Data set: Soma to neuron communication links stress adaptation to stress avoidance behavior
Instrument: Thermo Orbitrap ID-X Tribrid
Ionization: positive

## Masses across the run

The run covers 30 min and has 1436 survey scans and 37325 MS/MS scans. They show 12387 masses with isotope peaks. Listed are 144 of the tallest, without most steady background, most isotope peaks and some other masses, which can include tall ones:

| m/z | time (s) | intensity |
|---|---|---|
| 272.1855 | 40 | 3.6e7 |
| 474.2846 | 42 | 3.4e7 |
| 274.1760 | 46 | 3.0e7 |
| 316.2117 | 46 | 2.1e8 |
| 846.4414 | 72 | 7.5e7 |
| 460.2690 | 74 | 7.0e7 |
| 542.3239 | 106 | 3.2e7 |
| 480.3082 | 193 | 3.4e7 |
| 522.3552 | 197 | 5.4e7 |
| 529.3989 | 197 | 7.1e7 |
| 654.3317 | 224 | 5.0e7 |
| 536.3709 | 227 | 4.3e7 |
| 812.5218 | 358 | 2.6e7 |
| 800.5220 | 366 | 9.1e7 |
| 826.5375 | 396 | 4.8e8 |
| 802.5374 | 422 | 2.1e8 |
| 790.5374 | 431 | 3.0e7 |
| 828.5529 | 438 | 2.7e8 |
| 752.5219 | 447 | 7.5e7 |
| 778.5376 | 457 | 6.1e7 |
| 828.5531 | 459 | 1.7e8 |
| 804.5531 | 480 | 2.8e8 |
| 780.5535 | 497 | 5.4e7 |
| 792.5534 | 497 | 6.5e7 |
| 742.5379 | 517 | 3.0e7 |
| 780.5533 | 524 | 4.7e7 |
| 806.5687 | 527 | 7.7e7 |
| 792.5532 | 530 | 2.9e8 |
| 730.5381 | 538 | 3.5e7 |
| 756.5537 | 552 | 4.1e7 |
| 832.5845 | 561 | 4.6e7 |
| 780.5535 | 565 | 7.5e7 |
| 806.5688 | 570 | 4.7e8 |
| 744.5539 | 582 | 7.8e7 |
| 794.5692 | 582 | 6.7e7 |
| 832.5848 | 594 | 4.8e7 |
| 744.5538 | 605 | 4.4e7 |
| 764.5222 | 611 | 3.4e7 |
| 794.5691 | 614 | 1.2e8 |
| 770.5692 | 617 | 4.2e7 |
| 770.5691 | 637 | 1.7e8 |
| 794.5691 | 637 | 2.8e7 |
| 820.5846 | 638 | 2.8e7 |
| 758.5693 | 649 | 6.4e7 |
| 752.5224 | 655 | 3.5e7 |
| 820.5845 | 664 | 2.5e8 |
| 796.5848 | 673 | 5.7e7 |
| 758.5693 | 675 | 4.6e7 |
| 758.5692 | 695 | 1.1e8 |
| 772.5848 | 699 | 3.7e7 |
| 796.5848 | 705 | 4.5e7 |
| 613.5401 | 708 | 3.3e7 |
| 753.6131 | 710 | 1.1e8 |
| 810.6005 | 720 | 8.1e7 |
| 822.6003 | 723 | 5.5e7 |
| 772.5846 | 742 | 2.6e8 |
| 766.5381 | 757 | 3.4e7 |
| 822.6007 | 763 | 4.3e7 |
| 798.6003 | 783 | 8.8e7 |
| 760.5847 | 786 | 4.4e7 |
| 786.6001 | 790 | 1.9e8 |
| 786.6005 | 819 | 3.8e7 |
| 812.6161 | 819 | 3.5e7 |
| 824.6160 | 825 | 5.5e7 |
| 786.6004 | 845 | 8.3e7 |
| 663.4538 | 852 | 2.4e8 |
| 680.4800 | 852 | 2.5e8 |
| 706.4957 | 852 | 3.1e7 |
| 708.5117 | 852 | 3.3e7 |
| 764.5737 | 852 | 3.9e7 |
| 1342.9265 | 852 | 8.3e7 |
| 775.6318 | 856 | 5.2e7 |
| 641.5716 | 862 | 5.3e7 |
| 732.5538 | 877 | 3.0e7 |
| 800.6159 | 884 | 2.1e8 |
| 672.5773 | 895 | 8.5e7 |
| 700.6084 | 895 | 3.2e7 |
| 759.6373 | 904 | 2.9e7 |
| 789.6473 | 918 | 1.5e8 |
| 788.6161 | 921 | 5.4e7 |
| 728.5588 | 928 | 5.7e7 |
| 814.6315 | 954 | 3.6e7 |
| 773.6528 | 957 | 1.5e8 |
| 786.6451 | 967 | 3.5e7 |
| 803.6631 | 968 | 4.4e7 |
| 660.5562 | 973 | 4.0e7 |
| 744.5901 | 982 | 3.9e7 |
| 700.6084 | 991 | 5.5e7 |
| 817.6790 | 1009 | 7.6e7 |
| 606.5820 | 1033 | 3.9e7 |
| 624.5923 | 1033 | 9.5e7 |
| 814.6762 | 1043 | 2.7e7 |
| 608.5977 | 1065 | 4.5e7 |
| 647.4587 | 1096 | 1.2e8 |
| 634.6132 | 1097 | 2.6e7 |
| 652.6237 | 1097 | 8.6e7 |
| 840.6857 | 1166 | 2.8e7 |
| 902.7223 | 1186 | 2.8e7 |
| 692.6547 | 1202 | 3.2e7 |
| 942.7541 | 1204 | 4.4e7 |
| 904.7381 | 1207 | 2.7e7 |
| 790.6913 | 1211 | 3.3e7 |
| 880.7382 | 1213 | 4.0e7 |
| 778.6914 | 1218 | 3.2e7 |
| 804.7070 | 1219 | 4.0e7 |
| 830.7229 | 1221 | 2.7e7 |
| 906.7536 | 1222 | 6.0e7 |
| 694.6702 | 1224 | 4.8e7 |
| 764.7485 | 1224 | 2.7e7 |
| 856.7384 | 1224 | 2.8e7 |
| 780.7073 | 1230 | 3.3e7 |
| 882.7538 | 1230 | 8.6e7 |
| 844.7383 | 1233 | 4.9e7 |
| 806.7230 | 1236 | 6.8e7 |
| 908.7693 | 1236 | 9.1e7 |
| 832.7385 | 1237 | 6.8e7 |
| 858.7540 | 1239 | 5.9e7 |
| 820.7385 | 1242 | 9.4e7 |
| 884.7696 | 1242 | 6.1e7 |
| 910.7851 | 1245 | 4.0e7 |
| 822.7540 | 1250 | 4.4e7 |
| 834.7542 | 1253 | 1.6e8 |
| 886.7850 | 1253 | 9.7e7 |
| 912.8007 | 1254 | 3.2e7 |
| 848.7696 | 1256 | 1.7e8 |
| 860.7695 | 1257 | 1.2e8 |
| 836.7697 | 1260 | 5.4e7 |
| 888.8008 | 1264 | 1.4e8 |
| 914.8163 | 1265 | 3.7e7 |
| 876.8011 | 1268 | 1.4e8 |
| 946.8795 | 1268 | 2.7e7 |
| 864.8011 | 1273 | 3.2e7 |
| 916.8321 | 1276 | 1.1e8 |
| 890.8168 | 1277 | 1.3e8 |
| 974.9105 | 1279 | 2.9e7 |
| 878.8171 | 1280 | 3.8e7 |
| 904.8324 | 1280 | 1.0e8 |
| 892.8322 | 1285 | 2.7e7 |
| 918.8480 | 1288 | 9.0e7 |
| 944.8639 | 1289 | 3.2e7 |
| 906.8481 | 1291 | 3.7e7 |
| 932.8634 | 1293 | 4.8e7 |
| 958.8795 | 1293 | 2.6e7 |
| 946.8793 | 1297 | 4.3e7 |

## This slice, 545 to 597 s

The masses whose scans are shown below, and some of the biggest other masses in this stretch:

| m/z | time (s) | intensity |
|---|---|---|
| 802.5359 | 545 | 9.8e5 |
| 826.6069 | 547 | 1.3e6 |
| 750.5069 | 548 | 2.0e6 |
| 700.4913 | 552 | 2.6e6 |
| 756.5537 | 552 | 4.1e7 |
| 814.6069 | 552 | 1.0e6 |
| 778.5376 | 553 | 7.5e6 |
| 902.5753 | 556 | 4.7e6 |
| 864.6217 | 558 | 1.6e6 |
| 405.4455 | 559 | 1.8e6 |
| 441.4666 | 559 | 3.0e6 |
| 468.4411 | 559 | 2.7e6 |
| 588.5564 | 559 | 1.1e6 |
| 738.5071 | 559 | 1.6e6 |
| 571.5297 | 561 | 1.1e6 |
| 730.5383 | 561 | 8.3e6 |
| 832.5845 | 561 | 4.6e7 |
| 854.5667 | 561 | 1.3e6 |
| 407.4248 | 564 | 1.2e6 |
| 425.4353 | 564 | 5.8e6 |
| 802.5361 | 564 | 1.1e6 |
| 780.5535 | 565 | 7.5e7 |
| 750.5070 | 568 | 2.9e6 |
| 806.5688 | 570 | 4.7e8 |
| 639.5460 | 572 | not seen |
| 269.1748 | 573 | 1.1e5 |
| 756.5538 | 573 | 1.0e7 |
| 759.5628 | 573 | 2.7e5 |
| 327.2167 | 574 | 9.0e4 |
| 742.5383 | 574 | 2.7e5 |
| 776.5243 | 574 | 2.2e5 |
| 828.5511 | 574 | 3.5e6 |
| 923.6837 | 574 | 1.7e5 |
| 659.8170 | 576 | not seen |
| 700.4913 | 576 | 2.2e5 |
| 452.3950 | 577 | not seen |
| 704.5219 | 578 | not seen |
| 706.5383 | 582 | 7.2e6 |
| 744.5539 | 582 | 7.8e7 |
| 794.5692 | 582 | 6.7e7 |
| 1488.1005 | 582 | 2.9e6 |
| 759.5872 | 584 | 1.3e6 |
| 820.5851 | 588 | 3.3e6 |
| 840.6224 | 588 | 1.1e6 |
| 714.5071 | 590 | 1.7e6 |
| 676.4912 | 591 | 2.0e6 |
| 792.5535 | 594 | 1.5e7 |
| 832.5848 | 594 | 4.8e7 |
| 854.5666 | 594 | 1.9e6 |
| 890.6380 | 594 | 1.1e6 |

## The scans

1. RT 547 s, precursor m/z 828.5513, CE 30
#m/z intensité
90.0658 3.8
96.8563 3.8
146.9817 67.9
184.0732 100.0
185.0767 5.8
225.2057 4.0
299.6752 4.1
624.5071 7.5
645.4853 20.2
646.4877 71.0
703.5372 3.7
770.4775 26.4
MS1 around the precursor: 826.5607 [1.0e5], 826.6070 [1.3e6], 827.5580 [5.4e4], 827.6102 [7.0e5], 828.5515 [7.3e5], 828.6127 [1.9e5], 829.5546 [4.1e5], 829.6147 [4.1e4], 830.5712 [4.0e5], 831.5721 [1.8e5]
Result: Best ion formula, uncertain: C46H80NNaO8P+. Likely class: Glycerophospholipids.
Fragment ions: 146.9817: C2H5NaO4P+; 624.5071: C35H72NNaO4P+

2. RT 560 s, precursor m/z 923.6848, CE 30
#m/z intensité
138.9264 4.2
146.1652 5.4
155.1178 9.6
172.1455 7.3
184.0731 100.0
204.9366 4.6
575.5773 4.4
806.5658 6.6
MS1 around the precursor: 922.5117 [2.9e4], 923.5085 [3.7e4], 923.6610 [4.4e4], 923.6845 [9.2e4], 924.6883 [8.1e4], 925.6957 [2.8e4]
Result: Probably PC 44:6;O, C52H92NO9P, as [M+NH4]+.
Fragment ions: 155.1178: C8H15N2O+; 184.0731: C5H15NO4P+; 806.5658: C46H81NO8P+ (loss of C6H15NO)

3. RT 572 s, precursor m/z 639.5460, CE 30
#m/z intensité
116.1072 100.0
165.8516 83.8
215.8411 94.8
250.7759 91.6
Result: Reads as inorganic or metal-containing ion.

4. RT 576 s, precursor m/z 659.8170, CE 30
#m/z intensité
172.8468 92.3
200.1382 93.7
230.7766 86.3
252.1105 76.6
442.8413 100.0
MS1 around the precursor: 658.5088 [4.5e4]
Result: Reads as inorganic or metal-containing ion.

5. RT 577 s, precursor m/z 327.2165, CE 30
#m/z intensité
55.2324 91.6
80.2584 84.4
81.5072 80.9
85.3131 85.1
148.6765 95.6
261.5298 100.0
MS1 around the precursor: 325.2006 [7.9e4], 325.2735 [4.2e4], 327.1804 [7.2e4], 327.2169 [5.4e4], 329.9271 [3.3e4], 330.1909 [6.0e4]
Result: Best ion formula, uncertain: C18H31O5+. Another ion of the same compound would help confirm this. Much of the strong signal is not assigned to this ion. The spectrum may be mixed.

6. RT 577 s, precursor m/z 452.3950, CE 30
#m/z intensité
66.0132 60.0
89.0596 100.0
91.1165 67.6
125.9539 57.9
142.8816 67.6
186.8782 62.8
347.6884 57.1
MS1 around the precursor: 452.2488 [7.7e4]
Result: Best ion formula, uncertain: C24H54NO6+. A better scan would help confirm this. Much of the strong signal is not assigned to this ion.

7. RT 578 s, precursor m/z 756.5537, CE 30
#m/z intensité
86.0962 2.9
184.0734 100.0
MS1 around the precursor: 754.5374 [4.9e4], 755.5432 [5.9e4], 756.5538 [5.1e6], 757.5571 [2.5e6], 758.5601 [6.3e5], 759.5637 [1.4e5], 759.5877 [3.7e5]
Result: Likely formula C42H78NO8P ([M+H]+, ion C42H79NO8P+). Likely class: Glycerophospholipids.
Fragment ions: 184.0734: C5H15NO4P+

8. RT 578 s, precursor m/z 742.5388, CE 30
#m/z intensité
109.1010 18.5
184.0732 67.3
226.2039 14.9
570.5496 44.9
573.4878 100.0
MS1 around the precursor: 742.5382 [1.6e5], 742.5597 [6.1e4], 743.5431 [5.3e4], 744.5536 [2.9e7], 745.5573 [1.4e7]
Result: Composition C41H77NO8P+; not identified further. Likely class: Glycerophospholipids.
Fragment ions: 109.1010: C8H13+; 184.0732: C5H15NO4P+; 573.4878: C37H65O4+ (loss of C4H12NO4P)

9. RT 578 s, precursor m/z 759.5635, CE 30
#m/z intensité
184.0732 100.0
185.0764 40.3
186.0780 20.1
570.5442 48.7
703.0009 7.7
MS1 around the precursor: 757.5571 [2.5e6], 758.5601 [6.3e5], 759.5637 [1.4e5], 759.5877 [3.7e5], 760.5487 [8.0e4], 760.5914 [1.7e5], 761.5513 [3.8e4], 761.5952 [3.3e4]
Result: Composition C41H80N2O8P+; not identified further. Another ion of the same compound would help confirm this.
Fragment ions: 184.0732: C5H15NO4P+; 570.5442: C35H72NO4+ (loss of C6H8NO4P)

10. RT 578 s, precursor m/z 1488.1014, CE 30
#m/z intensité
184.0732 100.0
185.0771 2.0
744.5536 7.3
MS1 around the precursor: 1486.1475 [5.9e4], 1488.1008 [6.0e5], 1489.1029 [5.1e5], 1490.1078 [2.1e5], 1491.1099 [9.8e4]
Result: Best ion formula, uncertain: C82H157N2O16P2+.
Fragment ions: 184.0732: C5H15NO4P+

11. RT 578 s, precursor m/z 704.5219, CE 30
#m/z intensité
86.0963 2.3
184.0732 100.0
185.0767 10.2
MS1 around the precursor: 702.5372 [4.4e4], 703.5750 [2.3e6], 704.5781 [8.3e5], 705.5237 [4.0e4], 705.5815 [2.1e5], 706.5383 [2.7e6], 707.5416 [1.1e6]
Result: Lipid: PC 30:1 (C38H74NO8P, [M+H]+). Sum composition; the individual chains are not resolved.
Fragment ions: 184.0732: C5H15NO4P+

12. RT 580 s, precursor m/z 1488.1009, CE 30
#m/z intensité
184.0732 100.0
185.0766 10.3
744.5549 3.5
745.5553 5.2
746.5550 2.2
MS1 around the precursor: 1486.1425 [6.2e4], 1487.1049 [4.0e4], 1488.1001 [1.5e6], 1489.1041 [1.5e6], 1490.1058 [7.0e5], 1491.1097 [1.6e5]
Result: Best ion formula, uncertain: C82H157N2O16P2+.
Fragment ions: 184.0732: C5H15NO4P+

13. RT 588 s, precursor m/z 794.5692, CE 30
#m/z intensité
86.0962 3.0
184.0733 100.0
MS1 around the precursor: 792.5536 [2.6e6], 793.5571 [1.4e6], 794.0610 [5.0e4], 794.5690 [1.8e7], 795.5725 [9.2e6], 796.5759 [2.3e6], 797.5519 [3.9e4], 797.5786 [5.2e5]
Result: Likely formula C45H80NO8P ([M+H]+, ion C45H81NO8P+). Likely class: Glycerophospholipids.
Fragment ions: 184.0733: C5H15NO4P+

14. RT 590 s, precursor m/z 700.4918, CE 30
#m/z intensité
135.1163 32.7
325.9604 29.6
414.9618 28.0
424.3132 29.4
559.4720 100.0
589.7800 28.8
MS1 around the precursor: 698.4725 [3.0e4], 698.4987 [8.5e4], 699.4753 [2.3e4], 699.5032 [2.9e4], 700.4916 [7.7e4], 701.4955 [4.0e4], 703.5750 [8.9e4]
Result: phosphatidylethanolamine; PE 33:3; C38H70NO8P; [M+H]+.
Fragment ions: 135.1163: C10H15+; 559.4720: C36H63O4+ (loss of C2H8NO4P)

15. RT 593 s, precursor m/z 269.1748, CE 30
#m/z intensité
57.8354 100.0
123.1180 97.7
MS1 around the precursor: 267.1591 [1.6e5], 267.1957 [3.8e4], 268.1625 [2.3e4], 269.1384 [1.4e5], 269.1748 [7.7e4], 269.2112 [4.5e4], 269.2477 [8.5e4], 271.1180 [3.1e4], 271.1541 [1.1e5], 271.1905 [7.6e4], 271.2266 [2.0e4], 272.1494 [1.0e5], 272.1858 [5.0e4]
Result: Best ion formula, uncertain: C15H25O4+. Another ion of the same compound would help confirm this. Much of the strong signal is not assigned to this ion. The spectrum may be mixed.

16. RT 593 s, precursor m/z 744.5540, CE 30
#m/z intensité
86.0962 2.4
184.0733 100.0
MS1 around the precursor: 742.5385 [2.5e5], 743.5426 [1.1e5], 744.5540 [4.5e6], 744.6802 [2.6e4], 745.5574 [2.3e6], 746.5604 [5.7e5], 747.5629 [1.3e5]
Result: Likely formula C41H78NO8P ([M+H]+, ion C41H79NO8P+). Likely class: Glycerophospholipids.
Fragment ions: 184.0733: C5H15NO4P+

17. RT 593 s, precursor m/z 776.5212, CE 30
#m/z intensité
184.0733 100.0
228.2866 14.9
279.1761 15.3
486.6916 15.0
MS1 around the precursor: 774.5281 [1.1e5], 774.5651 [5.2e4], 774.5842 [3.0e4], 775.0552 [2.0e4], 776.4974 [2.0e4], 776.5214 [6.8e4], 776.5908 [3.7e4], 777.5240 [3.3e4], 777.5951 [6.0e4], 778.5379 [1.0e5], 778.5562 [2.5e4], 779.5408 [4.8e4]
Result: Best ion formula, uncertain: C42H76NNaO8P+. Likely class: Glycerophospholipids. Another ion of the same compound would help confirm this.

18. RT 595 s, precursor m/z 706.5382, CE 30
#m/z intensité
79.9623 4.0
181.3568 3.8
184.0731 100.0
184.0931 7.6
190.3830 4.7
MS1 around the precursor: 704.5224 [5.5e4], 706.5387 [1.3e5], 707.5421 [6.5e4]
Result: Probably PC 30:0, C38H76NO8P, as [M+H]+.
Fragment ions: 184.0731: C5H15NO4P+

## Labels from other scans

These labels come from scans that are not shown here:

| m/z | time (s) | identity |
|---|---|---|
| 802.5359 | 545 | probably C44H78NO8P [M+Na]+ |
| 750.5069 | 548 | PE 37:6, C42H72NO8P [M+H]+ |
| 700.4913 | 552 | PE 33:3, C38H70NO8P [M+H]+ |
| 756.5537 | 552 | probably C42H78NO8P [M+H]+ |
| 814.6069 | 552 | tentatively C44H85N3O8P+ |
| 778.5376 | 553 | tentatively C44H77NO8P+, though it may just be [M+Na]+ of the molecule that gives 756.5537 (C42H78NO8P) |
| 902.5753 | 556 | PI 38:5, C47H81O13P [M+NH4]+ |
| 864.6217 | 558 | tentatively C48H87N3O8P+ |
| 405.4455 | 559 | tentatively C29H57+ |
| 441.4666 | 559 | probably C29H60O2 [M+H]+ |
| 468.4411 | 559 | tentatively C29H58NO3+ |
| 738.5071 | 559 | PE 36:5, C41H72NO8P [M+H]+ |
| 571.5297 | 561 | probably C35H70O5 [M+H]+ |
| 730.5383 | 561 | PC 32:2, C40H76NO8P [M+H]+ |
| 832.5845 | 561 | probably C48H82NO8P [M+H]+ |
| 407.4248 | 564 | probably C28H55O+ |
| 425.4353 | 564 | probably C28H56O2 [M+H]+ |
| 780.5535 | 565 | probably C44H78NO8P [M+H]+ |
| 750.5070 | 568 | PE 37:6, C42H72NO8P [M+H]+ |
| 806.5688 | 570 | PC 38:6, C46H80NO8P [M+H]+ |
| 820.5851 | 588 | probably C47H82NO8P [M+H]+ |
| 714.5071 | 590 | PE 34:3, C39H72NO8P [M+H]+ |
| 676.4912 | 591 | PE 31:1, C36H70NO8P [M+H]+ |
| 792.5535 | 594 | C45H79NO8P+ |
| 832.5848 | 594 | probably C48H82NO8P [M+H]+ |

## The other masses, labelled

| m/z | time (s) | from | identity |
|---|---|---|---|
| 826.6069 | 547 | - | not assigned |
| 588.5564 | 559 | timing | probably [M+NH4]+ of the molecule that gives 571.5297 (C35H70O5) |
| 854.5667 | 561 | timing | probably [M+Na]+ of the molecule that gives 832.5845 (C48H82NO8P) |
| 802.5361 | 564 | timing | probably [M+Na]+ of the molecule that gives 780.5535 (C44H78NO8P) |
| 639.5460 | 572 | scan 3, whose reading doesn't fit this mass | not assigned |
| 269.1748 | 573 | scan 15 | tentatively C15H25O4+ (the spectrum may be mixed) |
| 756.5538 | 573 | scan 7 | probably C42H78NO8P [M+H]+ |
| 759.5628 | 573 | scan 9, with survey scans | probably an isotope peak of 756.5538, and not the ion that its scan alone suggests |
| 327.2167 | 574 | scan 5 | tentatively C18H31O5+ (the spectrum may be mixed) |
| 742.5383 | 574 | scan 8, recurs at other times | C41H77NO8P+ (perhaps background, or a peak's tail) |
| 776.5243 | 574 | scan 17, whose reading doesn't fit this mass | not assigned |
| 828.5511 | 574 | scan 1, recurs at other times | tentatively C46H80NNaO8P+ (perhaps background, or a peak's tail) |
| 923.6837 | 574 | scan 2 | likely PC 44:6;O, C52H92NO9P [M+NH4]+ |
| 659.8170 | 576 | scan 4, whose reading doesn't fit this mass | not assigned |
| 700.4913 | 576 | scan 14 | PE 33:3, C38H70NO8P [M+H]+ |
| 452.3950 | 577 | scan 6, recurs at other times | tentatively C24H54NO6+ (the spectrum may be mixed) (not in the survey scan, so doubtful) (perhaps background, or a peak's tail) |
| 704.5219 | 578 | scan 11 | PC 30:1, C38H74NO8P [M+H]+ (not in the survey scan, so doubtful) |
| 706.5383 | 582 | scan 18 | likely PC 30:0, C38H76NO8P [M+H]+ |
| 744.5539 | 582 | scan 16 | probably C41H78NO8P [M+H]+ |
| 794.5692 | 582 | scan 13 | probably C45H80NO8P [M+H]+ |
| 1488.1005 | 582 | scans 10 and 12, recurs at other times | tentatively C82H157N2O16P2+ (perhaps background, or a peak's tail) |
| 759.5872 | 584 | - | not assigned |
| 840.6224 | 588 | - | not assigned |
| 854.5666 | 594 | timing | probably [M+Na]+ of the molecule that gives 832.5848 (C48H82NO8P) |
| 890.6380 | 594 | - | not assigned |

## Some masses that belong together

- At 561 s, 2 masses probably come from one molecule, C48H82NO8P: 832.5845 [M+H]+ and 854.5667 [M+Na]+.
- At 561 s, 2 masses probably come from one molecule, C35H70O5: 571.5297 [M+H]+ and 588.5564 [M+NH4]+.
- At 565 s, 2 masses probably come from one molecule, C44H78NO8P: 780.5535 [M+H]+ and 802.5361 [M+Na]+.
- At 594 s, 2 masses probably come from one molecule, C48H82NO8P: 832.5848 [M+H]+ and 854.5666 [M+Na]+.